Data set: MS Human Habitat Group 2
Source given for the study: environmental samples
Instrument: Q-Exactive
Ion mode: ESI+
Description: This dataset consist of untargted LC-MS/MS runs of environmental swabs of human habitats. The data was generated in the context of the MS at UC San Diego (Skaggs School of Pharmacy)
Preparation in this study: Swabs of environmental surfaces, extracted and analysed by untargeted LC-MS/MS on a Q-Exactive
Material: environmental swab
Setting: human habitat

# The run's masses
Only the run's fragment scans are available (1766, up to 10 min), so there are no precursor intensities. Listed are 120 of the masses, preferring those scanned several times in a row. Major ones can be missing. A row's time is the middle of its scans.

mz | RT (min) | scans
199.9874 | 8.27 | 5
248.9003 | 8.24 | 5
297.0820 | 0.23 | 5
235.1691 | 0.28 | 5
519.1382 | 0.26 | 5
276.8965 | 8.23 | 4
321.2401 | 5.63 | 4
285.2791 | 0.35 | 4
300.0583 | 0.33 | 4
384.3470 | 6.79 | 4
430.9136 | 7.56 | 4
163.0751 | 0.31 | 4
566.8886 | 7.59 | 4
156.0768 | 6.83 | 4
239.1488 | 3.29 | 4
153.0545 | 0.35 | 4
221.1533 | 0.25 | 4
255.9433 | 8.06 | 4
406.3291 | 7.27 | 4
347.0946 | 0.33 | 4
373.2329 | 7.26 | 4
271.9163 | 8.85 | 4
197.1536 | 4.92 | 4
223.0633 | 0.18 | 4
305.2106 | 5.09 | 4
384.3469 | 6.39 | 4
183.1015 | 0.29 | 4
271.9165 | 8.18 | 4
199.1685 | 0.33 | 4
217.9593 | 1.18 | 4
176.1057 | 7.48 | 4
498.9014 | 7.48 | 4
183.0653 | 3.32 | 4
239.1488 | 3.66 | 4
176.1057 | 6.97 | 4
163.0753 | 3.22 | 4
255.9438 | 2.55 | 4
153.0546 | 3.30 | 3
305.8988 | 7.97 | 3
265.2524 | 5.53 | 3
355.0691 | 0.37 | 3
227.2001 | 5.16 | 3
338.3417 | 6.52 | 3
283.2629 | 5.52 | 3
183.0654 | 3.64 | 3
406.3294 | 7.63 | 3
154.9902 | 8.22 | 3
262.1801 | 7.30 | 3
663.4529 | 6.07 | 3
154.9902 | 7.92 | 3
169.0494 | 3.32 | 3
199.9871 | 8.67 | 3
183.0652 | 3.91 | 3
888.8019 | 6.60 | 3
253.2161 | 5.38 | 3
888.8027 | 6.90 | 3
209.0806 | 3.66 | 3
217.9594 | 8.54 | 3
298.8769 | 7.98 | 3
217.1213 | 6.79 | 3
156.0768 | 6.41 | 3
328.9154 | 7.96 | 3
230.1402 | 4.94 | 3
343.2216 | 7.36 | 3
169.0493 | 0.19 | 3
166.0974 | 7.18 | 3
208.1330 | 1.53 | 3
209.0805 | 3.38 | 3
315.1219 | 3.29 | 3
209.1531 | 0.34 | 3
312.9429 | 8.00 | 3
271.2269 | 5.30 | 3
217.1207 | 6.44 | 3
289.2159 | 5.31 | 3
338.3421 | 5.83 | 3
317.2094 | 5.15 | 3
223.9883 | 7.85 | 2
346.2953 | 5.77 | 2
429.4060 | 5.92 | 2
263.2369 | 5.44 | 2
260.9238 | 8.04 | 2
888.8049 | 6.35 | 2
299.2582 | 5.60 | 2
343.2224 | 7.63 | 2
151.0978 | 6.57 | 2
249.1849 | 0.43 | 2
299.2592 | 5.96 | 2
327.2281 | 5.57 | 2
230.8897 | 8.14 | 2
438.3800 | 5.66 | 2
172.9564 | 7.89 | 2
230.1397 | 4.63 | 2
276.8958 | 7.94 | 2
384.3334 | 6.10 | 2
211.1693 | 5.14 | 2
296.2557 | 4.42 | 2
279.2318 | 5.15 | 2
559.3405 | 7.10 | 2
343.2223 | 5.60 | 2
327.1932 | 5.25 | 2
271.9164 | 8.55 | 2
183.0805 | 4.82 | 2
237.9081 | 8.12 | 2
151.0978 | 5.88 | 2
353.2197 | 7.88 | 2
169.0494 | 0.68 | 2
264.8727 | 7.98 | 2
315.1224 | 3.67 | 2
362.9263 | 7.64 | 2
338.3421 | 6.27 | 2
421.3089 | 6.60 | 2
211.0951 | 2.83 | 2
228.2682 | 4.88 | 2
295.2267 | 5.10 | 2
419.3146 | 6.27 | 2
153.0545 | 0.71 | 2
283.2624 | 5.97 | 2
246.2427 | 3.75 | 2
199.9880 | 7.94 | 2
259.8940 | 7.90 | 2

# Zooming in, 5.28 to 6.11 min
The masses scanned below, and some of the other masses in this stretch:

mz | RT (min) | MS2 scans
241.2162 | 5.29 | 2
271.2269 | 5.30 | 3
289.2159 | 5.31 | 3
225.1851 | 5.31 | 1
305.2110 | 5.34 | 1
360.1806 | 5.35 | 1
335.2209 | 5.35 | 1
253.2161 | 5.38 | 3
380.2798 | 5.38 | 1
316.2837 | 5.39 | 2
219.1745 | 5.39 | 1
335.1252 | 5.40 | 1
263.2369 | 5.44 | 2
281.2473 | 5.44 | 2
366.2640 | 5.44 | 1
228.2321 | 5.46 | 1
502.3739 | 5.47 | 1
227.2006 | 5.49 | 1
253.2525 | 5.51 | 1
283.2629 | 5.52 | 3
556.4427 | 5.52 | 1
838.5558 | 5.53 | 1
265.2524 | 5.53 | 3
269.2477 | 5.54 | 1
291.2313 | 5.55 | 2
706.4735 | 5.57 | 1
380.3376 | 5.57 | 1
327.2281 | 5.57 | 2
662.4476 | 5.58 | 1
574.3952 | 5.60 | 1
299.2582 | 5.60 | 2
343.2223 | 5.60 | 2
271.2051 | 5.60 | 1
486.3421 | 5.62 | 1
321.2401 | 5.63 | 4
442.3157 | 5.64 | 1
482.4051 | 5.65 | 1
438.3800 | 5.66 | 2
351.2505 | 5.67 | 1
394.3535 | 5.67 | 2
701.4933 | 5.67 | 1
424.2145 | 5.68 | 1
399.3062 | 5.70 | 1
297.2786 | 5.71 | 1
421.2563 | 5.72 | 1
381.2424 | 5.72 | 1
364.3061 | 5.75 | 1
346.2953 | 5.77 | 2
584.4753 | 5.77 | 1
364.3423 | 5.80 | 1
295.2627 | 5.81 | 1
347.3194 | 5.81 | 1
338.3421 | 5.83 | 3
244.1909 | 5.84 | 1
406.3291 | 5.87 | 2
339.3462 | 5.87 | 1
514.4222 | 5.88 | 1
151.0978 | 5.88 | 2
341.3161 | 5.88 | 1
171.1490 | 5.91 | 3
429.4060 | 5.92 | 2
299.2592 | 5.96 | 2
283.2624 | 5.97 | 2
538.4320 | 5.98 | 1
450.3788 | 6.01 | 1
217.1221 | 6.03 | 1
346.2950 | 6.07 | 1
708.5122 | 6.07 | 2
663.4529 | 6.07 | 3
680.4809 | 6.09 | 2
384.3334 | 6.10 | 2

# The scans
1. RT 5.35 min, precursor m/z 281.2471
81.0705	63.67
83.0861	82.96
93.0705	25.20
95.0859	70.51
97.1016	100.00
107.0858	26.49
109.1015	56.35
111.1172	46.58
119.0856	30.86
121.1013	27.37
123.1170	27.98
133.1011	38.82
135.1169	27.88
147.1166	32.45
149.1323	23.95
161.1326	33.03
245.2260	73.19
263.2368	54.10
The ion is C18H33O2+.
Assigned peaks: 81.0705: C6H9+; 83.0861: C6H11+ loss of C12H22O2; 93.0705: C7H9+ loss of C11H24O2; 95.0859: C7H11+ loss of C11H22O2; 97.1016: C7H13+ loss of C11H20O2; 107.0858: C8H11+ loss of C10H22O2; 109.1015: C8H13+ loss of C10H20O2; 111.1172: C8H15+ loss of C10H18O2; 119.0856: C9H11+; 121.1013: C9H13+ loss of C9H20O2; 123.1170: C9H15+ loss of C9H18O2; 133.1011: C10H13+; 135.1169: C10H15+ loss of C8H18O2; 147.1166: C11H15+; 149.1323: C11H17+ loss of C7H16O2; 263.2368: C18H31O+ loss of H2O

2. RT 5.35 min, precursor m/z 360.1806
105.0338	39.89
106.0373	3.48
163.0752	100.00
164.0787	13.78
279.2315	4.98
The ion is C20H26NO5+. This ion alone may not settle the call.
Assigned peaks: 105.0338: C7H5O+; 163.0752: C10H11O2+ loss of C10H15NO3

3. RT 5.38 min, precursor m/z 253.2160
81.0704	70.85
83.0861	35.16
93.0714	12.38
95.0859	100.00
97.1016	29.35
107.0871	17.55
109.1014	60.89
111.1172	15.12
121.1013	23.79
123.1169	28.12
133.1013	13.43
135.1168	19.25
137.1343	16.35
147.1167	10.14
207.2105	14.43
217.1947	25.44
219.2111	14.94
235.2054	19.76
The ion is C16H29O2+.
Assigned peaks: 81.0704: C6H9+ loss of C10H20O2; 83.0861: C6H11+ loss of C10H18O2; 95.0859: C7H11+ loss of C9H18O2; 97.1016: C7H13+ loss of C9H16O2; 109.1014: C8H13+ loss of C8H16O2; 111.1172: C8H15+ loss of C8H14O2; 121.1013: C9H13+ loss of C7H16O2; 123.1169: C9H15+ loss of C7H14O2; 133.1013: C10H13+; 135.1168: C10H15+ loss of C6H14O2

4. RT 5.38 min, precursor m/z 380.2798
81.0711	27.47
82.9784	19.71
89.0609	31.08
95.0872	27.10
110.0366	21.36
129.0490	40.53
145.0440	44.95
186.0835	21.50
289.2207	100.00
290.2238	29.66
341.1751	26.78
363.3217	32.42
Tentative composition C22H38NO4+. Some main peaks are unassigned, so the spectrum may be mixed.

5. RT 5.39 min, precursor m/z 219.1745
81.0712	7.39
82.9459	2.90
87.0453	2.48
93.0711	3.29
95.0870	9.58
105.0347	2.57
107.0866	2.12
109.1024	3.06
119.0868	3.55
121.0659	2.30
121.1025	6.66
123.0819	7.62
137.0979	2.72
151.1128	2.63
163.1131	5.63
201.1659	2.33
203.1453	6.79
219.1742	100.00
The ion is C15H23O+.
Structure candidates for C15H22O [M+H]+, most likely first: 0.07 alpha-Vetivone, CC(C)=C1CCC2=CC(=O)CC(C)C2(C)C1; 0.04 alpha-Cyperone, C=C(C)C1CCC2(C)CCC(=O)C(C)=C2C1; 0.89 not listed
Assigned peaks: 81.0712: C6H9+ loss of C9H14O; 93.0711: C7H9+ loss of C8H14O; 95.0870: C7H11+ loss of C8H12O; 105.0347: C7H5O+ loss of C8H18; 107.0866: C8H11+ loss of C7H12O; 109.1024: C8H13+ loss of C7H10O; 119.0868: C9H11+ loss of C6H12O; 121.0659: C8H9O+ loss of C7H14; 121.1025: C9H13+ loss of C6H10O; 123.0819: C8H11O+ loss of C7H12; 151.1128: C10H15O+ loss of C5H8; 163.1131: C11H15O+ loss of C4H8; 219.1742: precursor

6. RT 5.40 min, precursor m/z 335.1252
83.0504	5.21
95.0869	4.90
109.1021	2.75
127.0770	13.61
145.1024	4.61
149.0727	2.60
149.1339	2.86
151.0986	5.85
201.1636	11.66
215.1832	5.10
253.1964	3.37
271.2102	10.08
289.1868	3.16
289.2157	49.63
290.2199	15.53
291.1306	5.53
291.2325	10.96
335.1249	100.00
Small ions: 151.0986 C7H11N4+, 149.1339 C11H17+, 145.1024 C11H13+, 109.1021 C8H13+.

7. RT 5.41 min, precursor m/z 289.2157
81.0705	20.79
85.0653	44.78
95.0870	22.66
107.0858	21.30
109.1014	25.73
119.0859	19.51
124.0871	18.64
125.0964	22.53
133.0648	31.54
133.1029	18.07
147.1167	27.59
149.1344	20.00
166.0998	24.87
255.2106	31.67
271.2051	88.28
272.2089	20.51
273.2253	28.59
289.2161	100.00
The ion is C19H29O2+. A better scan would help confirm this.

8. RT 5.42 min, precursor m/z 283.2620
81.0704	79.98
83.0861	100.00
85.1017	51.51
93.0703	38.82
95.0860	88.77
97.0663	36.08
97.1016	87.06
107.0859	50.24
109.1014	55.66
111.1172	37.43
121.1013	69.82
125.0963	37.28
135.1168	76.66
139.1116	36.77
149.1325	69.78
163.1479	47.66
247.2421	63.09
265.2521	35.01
The ion is C18H35O2+.
Assigned peaks: 81.0704: C6H9+; 83.0861: C6H11+; 85.1017: C6H13+ loss of C12H22O2; 93.0703: C7H9+; 95.0860: C7H11+ loss of C11H24O2; 97.1016: C7H13+ loss of C11H22O2; 107.0859: C8H11+; 109.1014: C8H13+ loss of C10H22O2; 111.1172: C8H15+ loss of C10H20O2; 121.1013: C9H13+; 125.0963: C8H13O+ loss of C10H22O; 135.1168: C10H15+; 139.1116: C9H15O+ loss of C9H20O; 149.1325: C11H17+; 247.2421: C18H31+ loss of 2 H2O

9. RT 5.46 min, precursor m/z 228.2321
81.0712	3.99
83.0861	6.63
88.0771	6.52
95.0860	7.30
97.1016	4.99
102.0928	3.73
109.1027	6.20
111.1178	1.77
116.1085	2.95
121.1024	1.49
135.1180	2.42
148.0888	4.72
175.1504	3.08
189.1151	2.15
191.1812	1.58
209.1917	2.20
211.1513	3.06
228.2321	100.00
The ion is C14H30NO+.
Assigned peaks: 81.0712: C6H9+; 83.0861: C6H11+ loss of C8H19NO; 88.0771: C4H10NO+ loss of C10H20; 95.0860: C7H11+; 97.1016: C7H13+ loss of C7H17NO; 102.0928: C5H12NO+ loss of C9H18; 111.1178: C8H15+ loss of C6H15NO; 116.1085: C6H14NO+ loss of C8H16; 121.1024: C9H13+; 228.2321: precursor

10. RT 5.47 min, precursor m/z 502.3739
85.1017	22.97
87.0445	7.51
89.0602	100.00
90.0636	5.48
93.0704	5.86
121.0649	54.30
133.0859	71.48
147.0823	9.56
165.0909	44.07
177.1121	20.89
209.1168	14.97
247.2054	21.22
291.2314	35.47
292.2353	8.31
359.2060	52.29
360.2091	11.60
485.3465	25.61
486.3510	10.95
The ion is C27H52NO7+. This ion alone may not settle the call.
Assigned peaks: 85.1017: C6H13+; 87.0445: C4H7O2+; 93.0704: C7H9+; 121.0649: C8H9O+; 165.0909: C10H13O2+

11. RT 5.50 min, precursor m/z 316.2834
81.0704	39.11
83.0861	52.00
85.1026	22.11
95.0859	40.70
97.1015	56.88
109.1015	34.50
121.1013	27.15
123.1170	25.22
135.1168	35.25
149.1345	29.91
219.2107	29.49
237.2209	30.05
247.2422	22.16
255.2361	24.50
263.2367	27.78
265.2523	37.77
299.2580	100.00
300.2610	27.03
Level 3: related to the [M+H]+ ion of Heptadecanoyl Ethanolamide, CCCCCCCCCCCCCCCCC(=O)NCCO, with +O -CH2 (+1.9793 Da). 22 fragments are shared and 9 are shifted. Formula C18H37NO3, [M+H]+. The link is tentative.
Assigned peaks: 81.0704: C6H9+; 83.0861: C6H11+; 85.1026: C6H13+; 95.0859: C7H11+; 97.1015: C7H13+; 109.1015: C8H13+; 121.1013: C9H13+; 123.1170: C9H15+; 135.1168: C10H15+; 219.2107: C16H27+; 299.2580: C18H35O3+ loss of NH3

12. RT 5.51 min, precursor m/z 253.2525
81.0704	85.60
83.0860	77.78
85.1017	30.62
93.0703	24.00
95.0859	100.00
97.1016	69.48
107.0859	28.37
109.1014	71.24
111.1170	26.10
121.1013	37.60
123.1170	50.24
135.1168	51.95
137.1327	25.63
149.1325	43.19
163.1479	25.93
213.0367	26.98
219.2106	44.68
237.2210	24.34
The ion is C17H33O+.
Assigned peaks: 81.0704: C6H9+ loss of C11H24O; 83.0860: C6H11+ loss of C11H22O; 85.1017: C6H13+ loss of C11H20O; 93.0703: C7H9+; 95.0859: C7H11+ loss of C10H22O; 97.1016: C7H13+ loss of C10H20O; 107.0859: C8H11+; 109.1014: C8H13+ loss of C9H20O; 111.1170: C8H15+ loss of C9H18O; 121.1013: C9H13+; 123.1170: C9H15+ loss of C8H18O; 135.1168: C10H15+; 137.1327: C10H17+ loss of C7H16O

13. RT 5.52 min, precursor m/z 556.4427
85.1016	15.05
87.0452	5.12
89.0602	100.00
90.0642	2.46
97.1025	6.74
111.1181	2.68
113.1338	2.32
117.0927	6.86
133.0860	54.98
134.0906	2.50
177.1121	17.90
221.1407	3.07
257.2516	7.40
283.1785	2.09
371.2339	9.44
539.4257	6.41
C28H62NO9+; most likely C28H58O9 as [M+NH4]+. No structure assigned.
Structure candidates for C28H58O9 [M+NH4]+, most likely first: 0.55 Octaethylene glycol monododecyl ether, CCCCCCCCCCCCOCCOCCOCCOCCOCCOCCOCCOCCO; 0.45 not listed
Assigned peaks: 85.1016: C6H13+; 87.0452: C4H7O2+; 89.0602: C4H9O2+; 97.1025: C7H13+; 133.0860: C6H13O3+; 177.1121: C8H17O4+

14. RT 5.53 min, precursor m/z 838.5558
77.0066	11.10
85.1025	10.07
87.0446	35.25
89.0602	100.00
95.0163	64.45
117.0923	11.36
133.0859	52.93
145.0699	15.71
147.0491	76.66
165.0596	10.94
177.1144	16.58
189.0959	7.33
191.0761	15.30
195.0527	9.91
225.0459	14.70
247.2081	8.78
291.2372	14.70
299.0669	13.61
Small ions: 117.0923 C6H13O2+, 89.0602 C4H9O2+, 87.0446 C4H7O2+. Possible markers: 89.0602 (polyethylene glycol unit).

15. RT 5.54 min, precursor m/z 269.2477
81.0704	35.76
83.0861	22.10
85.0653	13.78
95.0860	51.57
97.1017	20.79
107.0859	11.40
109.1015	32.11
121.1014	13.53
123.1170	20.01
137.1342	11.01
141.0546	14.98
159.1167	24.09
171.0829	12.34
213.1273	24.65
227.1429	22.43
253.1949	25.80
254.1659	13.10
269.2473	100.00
The ion is C17H33O2+.
Assigned peaks: 81.0704: C6H9+ loss of C11H24O2; 83.0861: C6H11+ loss of C11H22O2; 85.0653: C5H9O+ loss of C12H24O; 95.0860: C7H11+ loss of C10H22O2; 97.1017: C7H13+ loss of C10H20O2; 107.0859: C8H11+; 109.1015: C8H13+ loss of C9H20O2; 121.1014: C9H13+; 123.1170: C9H15+ loss of C8H18O2; 269.2473: precursor

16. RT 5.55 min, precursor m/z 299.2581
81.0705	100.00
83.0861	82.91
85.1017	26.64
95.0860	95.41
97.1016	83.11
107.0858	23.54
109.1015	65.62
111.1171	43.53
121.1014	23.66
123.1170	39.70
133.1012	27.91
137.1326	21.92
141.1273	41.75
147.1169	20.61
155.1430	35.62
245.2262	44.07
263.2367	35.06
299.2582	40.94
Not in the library, but it fragments like FA 18:2 offset by +18.0106 = +H2O. 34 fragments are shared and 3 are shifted. Ion formula C18H35O3+. Probably water added: a hydrated form, or a less dehydrated ion of the same compound; the site is not known. The formula is firmer than the structure.
Assigned peaks: 81.0705: C6H9+; 83.0861: C6H11+; 85.1017: C6H13+; 95.0860: C7H11+; 97.1016: C7H13+; 107.0858: C8H11+; 109.1015: C8H13+ loss of C10H22O3; 111.1171: C8H15+ loss of C10H20O3; 121.1014: C9H13+; 123.1170: C9H15+ loss of C9H20O3; 133.1012: C10H13+; 137.1326: C10H17+ loss of C8H18O3; 141.1273: C9H17O+ loss of C9H18O2; 147.1169: C11H15+; 155.1430: C10H19O+ loss of C8H16O2; 299.2582: precursor

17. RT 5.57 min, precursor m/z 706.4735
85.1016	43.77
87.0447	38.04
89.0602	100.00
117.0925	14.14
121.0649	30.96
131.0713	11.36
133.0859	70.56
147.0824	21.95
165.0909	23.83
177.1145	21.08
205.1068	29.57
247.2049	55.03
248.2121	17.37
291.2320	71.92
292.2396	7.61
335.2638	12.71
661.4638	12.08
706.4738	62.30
C36H68NO12+; most likely C36H64O12 as [M+NH4]+. No structure assigned.
Structure candidates for C36H64O12 [M+NH4]+, most likely first: 0.25 CCCCCCCCCc1ccc(OCCOCCOCCOCCOCCOCCOCCOCCOCCOCCC(=O)O)cc1; 0.04 CCCCCCCCCc1ccc(OCCOCCOCCOCCOCCOCCOCCOCCOCCOCC(=O)OC)cc1; 0.71 not listed
Assigned peaks: 85.1016: C6H13+; 87.0447: C4H7O2+; 89.0602: C4H9O2+; 117.0925: C6H13O2+; 121.0649: C8H9O+; 131.0713: C6H11O3+; 133.0859: C6H13O3+; 165.0909: C10H13O2+; 291.2320: C19H31O2+; 335.2638: C24H33N+•; 706.4738: precursor

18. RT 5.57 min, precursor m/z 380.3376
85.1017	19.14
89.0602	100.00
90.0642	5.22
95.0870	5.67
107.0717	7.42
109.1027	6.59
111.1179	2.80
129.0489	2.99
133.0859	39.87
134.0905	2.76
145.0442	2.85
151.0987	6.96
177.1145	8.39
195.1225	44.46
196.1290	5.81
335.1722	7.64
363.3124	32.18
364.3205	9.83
The ion is C20H46NO5+. This ion alone may not settle the call.
Assigned peaks: 85.1017: C6H13+; 95.0870: C7H11+; 107.0717: C4H11O3+; 109.1027: C8H13+; 363.3124: C20H43O5+ loss of NH3

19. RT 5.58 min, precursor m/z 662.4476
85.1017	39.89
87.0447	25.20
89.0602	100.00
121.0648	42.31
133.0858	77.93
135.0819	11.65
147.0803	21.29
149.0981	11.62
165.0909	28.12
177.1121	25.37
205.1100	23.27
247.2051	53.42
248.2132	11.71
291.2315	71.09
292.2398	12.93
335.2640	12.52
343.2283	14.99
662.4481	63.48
The ion is C34H64NO11+.
Assigned peaks: 85.1017: C6H13+; 87.0447: C4H7O2+; 89.0602: C4H9O2+; 121.0648: C8H9O+; 133.0858: C6H13O3+; 135.0819: C9H11O+; 147.0803: C10H11O+; 165.0909: C10H13O2+; 177.1121: C8H17O4+; 205.1100: C12H15NO2+•; 292.2398: C19H32O2+•; 335.2640: C24H33N+•; 343.2283: C22H31O3+; 662.4481: precursor

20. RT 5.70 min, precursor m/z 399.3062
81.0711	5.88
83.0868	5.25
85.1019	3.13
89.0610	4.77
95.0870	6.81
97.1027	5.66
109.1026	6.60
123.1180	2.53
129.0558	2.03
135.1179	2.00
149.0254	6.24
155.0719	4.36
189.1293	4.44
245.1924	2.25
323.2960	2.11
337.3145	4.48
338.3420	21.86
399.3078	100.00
Small ions: 135.1179 C10H15+, 129.0558 C6H9O3+, 123.1180 C9H15+, 85.1019 C6H13+.

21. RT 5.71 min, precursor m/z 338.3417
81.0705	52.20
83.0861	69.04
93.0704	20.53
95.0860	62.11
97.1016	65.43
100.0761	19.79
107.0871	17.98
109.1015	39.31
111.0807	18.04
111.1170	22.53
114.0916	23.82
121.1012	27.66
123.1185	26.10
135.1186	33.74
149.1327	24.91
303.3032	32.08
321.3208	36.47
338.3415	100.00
C22H44NO+; most likely C22H43NO as [M+H]+. No structure assigned. Class: Fatty Acyls.
Assigned peaks: 81.0705: C6H9+; 83.0861: C6H11+; 93.0704: C7H9+; 95.0860: C7H11+; 97.1016: C7H13+; 100.0761: C5H10NO+; 109.1015: C8H13+; 111.0807: C7H11O+; 111.1170: C8H15+; 114.0916: C6H12NO+; 121.1012: C9H13+; 149.1327: C11H17+; 338.3415: precursor

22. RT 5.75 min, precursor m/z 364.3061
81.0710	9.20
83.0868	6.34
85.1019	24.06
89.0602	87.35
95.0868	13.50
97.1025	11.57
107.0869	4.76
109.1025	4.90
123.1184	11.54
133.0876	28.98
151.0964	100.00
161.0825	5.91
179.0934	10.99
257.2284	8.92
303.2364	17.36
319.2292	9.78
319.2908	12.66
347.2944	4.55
The ion is C19H42NO5+. This ion alone may not settle the call.
Assigned peaks: 81.0710: C6H9+; 83.0868: C6H11+; 85.1019: C6H13+; 95.0868: C7H11+; 97.1025: C7H13+; 107.0869: C8H11+; 109.1025: C8H13+; 123.1184: C9H15+; 151.0964: C6H15O4+; 161.0825: C7H13O4+

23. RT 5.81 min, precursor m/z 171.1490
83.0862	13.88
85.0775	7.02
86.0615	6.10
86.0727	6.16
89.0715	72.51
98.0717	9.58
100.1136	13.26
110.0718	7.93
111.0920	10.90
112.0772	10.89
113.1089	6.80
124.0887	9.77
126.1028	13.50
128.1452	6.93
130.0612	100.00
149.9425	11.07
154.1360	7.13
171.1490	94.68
Tentative composition C9H19N2O+.

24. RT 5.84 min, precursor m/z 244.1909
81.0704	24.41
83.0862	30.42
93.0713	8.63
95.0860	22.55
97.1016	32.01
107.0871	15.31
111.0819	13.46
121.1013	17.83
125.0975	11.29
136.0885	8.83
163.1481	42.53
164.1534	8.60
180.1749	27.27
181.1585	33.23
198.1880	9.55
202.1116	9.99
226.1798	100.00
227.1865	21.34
The ion is C13H26NO3+. This ion alone may not settle the call.
Assigned peaks: 81.0704: C6H9+ loss of C7H17NO3; 83.0862: C6H11+ loss of C7H15NO3; 93.0713: C7H9+; 95.0860: C7H11+ loss of C6H15NO3; 97.1016: C7H13+ loss of C6H13NO3; 111.0819: C7H11O+ loss of C6H15NO2; 121.1013: C9H13+; 125.0975: C8H13O+ loss of C5H13NO2; 163.1481: C12H19+; 180.1749: C12H22N+ loss of CH2O2 + H2O

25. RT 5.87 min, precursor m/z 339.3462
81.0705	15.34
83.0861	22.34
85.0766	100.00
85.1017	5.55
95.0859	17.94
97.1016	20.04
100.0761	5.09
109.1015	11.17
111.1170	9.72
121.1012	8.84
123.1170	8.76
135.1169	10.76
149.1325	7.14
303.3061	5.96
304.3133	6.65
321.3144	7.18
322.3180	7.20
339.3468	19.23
Tentative composition C22H44NO+. What was isolated is the M+1 isotope of that ion.

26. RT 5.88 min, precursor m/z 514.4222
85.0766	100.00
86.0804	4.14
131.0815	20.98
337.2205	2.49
Small ions: 131.0815 C5H11N2O2+, 85.0766 C4H9N2+.

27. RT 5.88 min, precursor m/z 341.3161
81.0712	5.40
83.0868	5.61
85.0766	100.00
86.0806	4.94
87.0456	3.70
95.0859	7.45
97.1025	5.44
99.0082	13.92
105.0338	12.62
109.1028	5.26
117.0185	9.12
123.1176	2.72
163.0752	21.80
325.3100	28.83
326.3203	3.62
Tentative composition C20H41N2O2+. This spectrum alone may not be enough to confirm it.
Assigned peaks: 81.0712: C6H9+; 83.0868: C6H11+; 85.0766: C4H9N2+; 95.0859: C7H11+; 97.1025: C7H13+; 105.0338: C7H5O+

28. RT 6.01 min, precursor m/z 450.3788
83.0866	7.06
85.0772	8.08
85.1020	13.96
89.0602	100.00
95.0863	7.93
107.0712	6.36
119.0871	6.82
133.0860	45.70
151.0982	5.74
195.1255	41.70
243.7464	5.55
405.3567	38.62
The ion is C24H52NO6+.
Assigned peaks: 83.0866: C6H11+; 85.1020: C6H13+; 95.0863: C7H11+; 107.0712: C4H11O3+; 119.0871: C9H11+; 151.0982: C6H15O4+; 195.1255: C11H17NO2+•

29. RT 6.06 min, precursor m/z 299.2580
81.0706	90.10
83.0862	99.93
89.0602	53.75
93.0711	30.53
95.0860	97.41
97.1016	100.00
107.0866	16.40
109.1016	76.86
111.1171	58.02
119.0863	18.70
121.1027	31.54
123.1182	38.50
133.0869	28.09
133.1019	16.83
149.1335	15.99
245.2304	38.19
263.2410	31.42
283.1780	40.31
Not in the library, but it fragments like FA 18:2 offset by +18.0106 = +H2O. (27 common, 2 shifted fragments) Ion formula C18H35O3+. The link is tentative.
Assigned peaks: 81.0706: C6H9+; 83.0862: C6H11+; 93.0711: C7H9+; 95.0860: C7H11+; 97.1016: C7H13+; 107.0866: C8H11+; 109.1016: C8H13+ loss of C10H22O3; 111.1171: C8H15+ loss of C10H20O3; 119.0863: C9H11+; 121.1027: C9H13+; 123.1182: C9H15+ loss of C9H20O3; 133.1019: C10H13+; 149.1335: C11H17+

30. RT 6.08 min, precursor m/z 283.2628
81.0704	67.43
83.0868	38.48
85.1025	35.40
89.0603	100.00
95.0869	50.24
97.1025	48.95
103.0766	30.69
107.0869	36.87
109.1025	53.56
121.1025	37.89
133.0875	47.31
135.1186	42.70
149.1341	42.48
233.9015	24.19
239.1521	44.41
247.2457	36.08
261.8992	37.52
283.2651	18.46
The ion is C18H35O2+.
Assigned peaks: 81.0704: C6H9+; 83.0868: C6H11+; 85.1025: C6H13+ loss of C12H22O2; 95.0869: C7H11+ loss of C11H24O2; 97.1025: C7H13+ loss of C11H22O2; 103.0766: C5H11O2+ loss of C13H24; 107.0869: C8H11+; 109.1025: C8H13+ loss of C10H22O2; 121.1025: C9H13+; 149.1341: C11H17+; 283.2651: precursor

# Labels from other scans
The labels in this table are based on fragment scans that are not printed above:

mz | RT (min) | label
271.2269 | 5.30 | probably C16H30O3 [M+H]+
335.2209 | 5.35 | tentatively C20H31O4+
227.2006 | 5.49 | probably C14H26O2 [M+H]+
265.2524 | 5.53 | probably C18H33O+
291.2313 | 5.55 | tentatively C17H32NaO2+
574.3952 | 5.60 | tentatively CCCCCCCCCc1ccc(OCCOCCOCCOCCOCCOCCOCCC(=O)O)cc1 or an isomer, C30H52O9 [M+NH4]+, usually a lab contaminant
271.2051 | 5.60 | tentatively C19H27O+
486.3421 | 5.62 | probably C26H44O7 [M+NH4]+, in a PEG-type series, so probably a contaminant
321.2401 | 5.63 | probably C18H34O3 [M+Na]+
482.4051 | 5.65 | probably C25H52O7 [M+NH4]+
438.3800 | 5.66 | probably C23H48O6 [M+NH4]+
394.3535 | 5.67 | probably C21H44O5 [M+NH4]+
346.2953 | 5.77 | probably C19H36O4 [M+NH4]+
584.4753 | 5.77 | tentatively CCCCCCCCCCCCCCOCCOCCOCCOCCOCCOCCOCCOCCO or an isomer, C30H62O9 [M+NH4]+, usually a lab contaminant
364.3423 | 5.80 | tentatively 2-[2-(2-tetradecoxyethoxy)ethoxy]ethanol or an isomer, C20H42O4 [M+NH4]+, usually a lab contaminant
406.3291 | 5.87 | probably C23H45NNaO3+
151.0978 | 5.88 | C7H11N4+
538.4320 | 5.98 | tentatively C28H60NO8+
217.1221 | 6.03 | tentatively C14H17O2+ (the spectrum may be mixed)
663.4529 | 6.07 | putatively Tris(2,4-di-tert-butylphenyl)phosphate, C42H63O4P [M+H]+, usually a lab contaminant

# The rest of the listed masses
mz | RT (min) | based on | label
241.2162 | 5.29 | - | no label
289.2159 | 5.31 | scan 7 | probably C19H29O2+
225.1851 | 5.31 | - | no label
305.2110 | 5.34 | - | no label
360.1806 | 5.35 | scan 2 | probably C20H26NO5+
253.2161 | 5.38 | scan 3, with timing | probably [M+H-H2O]+ of the molecule that gives 271.2269 (C16H30O3)
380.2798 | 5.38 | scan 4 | tentatively C22H38NO4+ (the spectrum may be mixed)
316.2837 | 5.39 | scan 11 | probably C18H37NO3 [M+H]+
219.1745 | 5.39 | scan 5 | C15H23O+
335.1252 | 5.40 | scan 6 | no label
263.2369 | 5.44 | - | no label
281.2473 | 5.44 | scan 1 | C18H33O2+
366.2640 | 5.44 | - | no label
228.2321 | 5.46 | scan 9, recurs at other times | C14H30NO+ (perhaps background, or a peak's tail)
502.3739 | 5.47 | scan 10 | probably C27H52NO7+, in a PEG-type series, so probably a contaminant
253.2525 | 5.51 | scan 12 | C17H33O+
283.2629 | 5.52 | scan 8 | C18H35O2+
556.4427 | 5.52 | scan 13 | probably C28H58O9 [M+NH4]+
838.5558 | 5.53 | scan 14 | no label
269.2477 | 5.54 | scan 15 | C17H33O2+
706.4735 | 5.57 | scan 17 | probably C36H64O12 [M+NH4]+, in a PEG-type series, so probably a contaminant
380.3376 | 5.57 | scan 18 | probably C20H46NO5+
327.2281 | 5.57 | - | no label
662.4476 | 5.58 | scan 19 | C34H64NO11+, in a PEG-type series, so probably a contaminant
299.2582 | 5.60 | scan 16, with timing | probably [M+H]+ of the molecule that gives 321.2401 (C18H34O3)
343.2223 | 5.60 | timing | probably [M+2Na-H]+ of the molecule that gives 321.2401 (C18H34O3)
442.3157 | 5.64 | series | likely an ethoxylated polymer, in a series with steps of C2H4O
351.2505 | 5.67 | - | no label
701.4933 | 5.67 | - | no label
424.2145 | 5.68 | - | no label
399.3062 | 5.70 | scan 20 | no label
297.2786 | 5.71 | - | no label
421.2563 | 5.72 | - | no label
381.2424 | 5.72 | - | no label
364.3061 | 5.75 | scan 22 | probably C19H42NO5+
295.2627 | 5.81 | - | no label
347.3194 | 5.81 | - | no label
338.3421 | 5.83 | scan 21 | probably C22H43NO [M+H]+
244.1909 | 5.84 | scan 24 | probably C13H26NO3+
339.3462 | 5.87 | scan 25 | perhaps an isotope peak of C22H44NO+
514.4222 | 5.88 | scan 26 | no label
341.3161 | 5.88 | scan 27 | tentatively C20H41N2O2+
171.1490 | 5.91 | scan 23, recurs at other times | tentatively C9H19N2O+ (perhaps background, or a peak's tail)
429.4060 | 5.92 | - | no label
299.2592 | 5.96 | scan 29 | C18H35O3+
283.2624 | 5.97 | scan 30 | C18H35O2+
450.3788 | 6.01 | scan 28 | C24H52NO6+
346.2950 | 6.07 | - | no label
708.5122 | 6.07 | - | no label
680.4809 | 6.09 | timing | probably [M+NH4]+ of the molecule that gives 663.4529 (putatively Tris(2,4-di-tert-butylphenyl)phosphate), usually a lab contaminant
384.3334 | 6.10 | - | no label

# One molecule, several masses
- At 5.30 min, 2 masses probably come from one molecule, C16H30O3: 271.2269 [M+H]+ and 253.2161 [M+H-H2O]+.
- At 5.63 min, 3 masses probably come from one molecule, C18H34O3: 321.2401 [M+Na]+, 299.2582 [M+H]+ and 343.2223 [M+2Na-H]+.
- At 6.07 min, 2 masses probably come from one molecule, putatively Tris(2,4-di-tert-butylphenyl)phosphate (C42H63O4P), usually a lab contaminant: 663.4529 [M+H]+ and 680.4809 [M+NH4]+.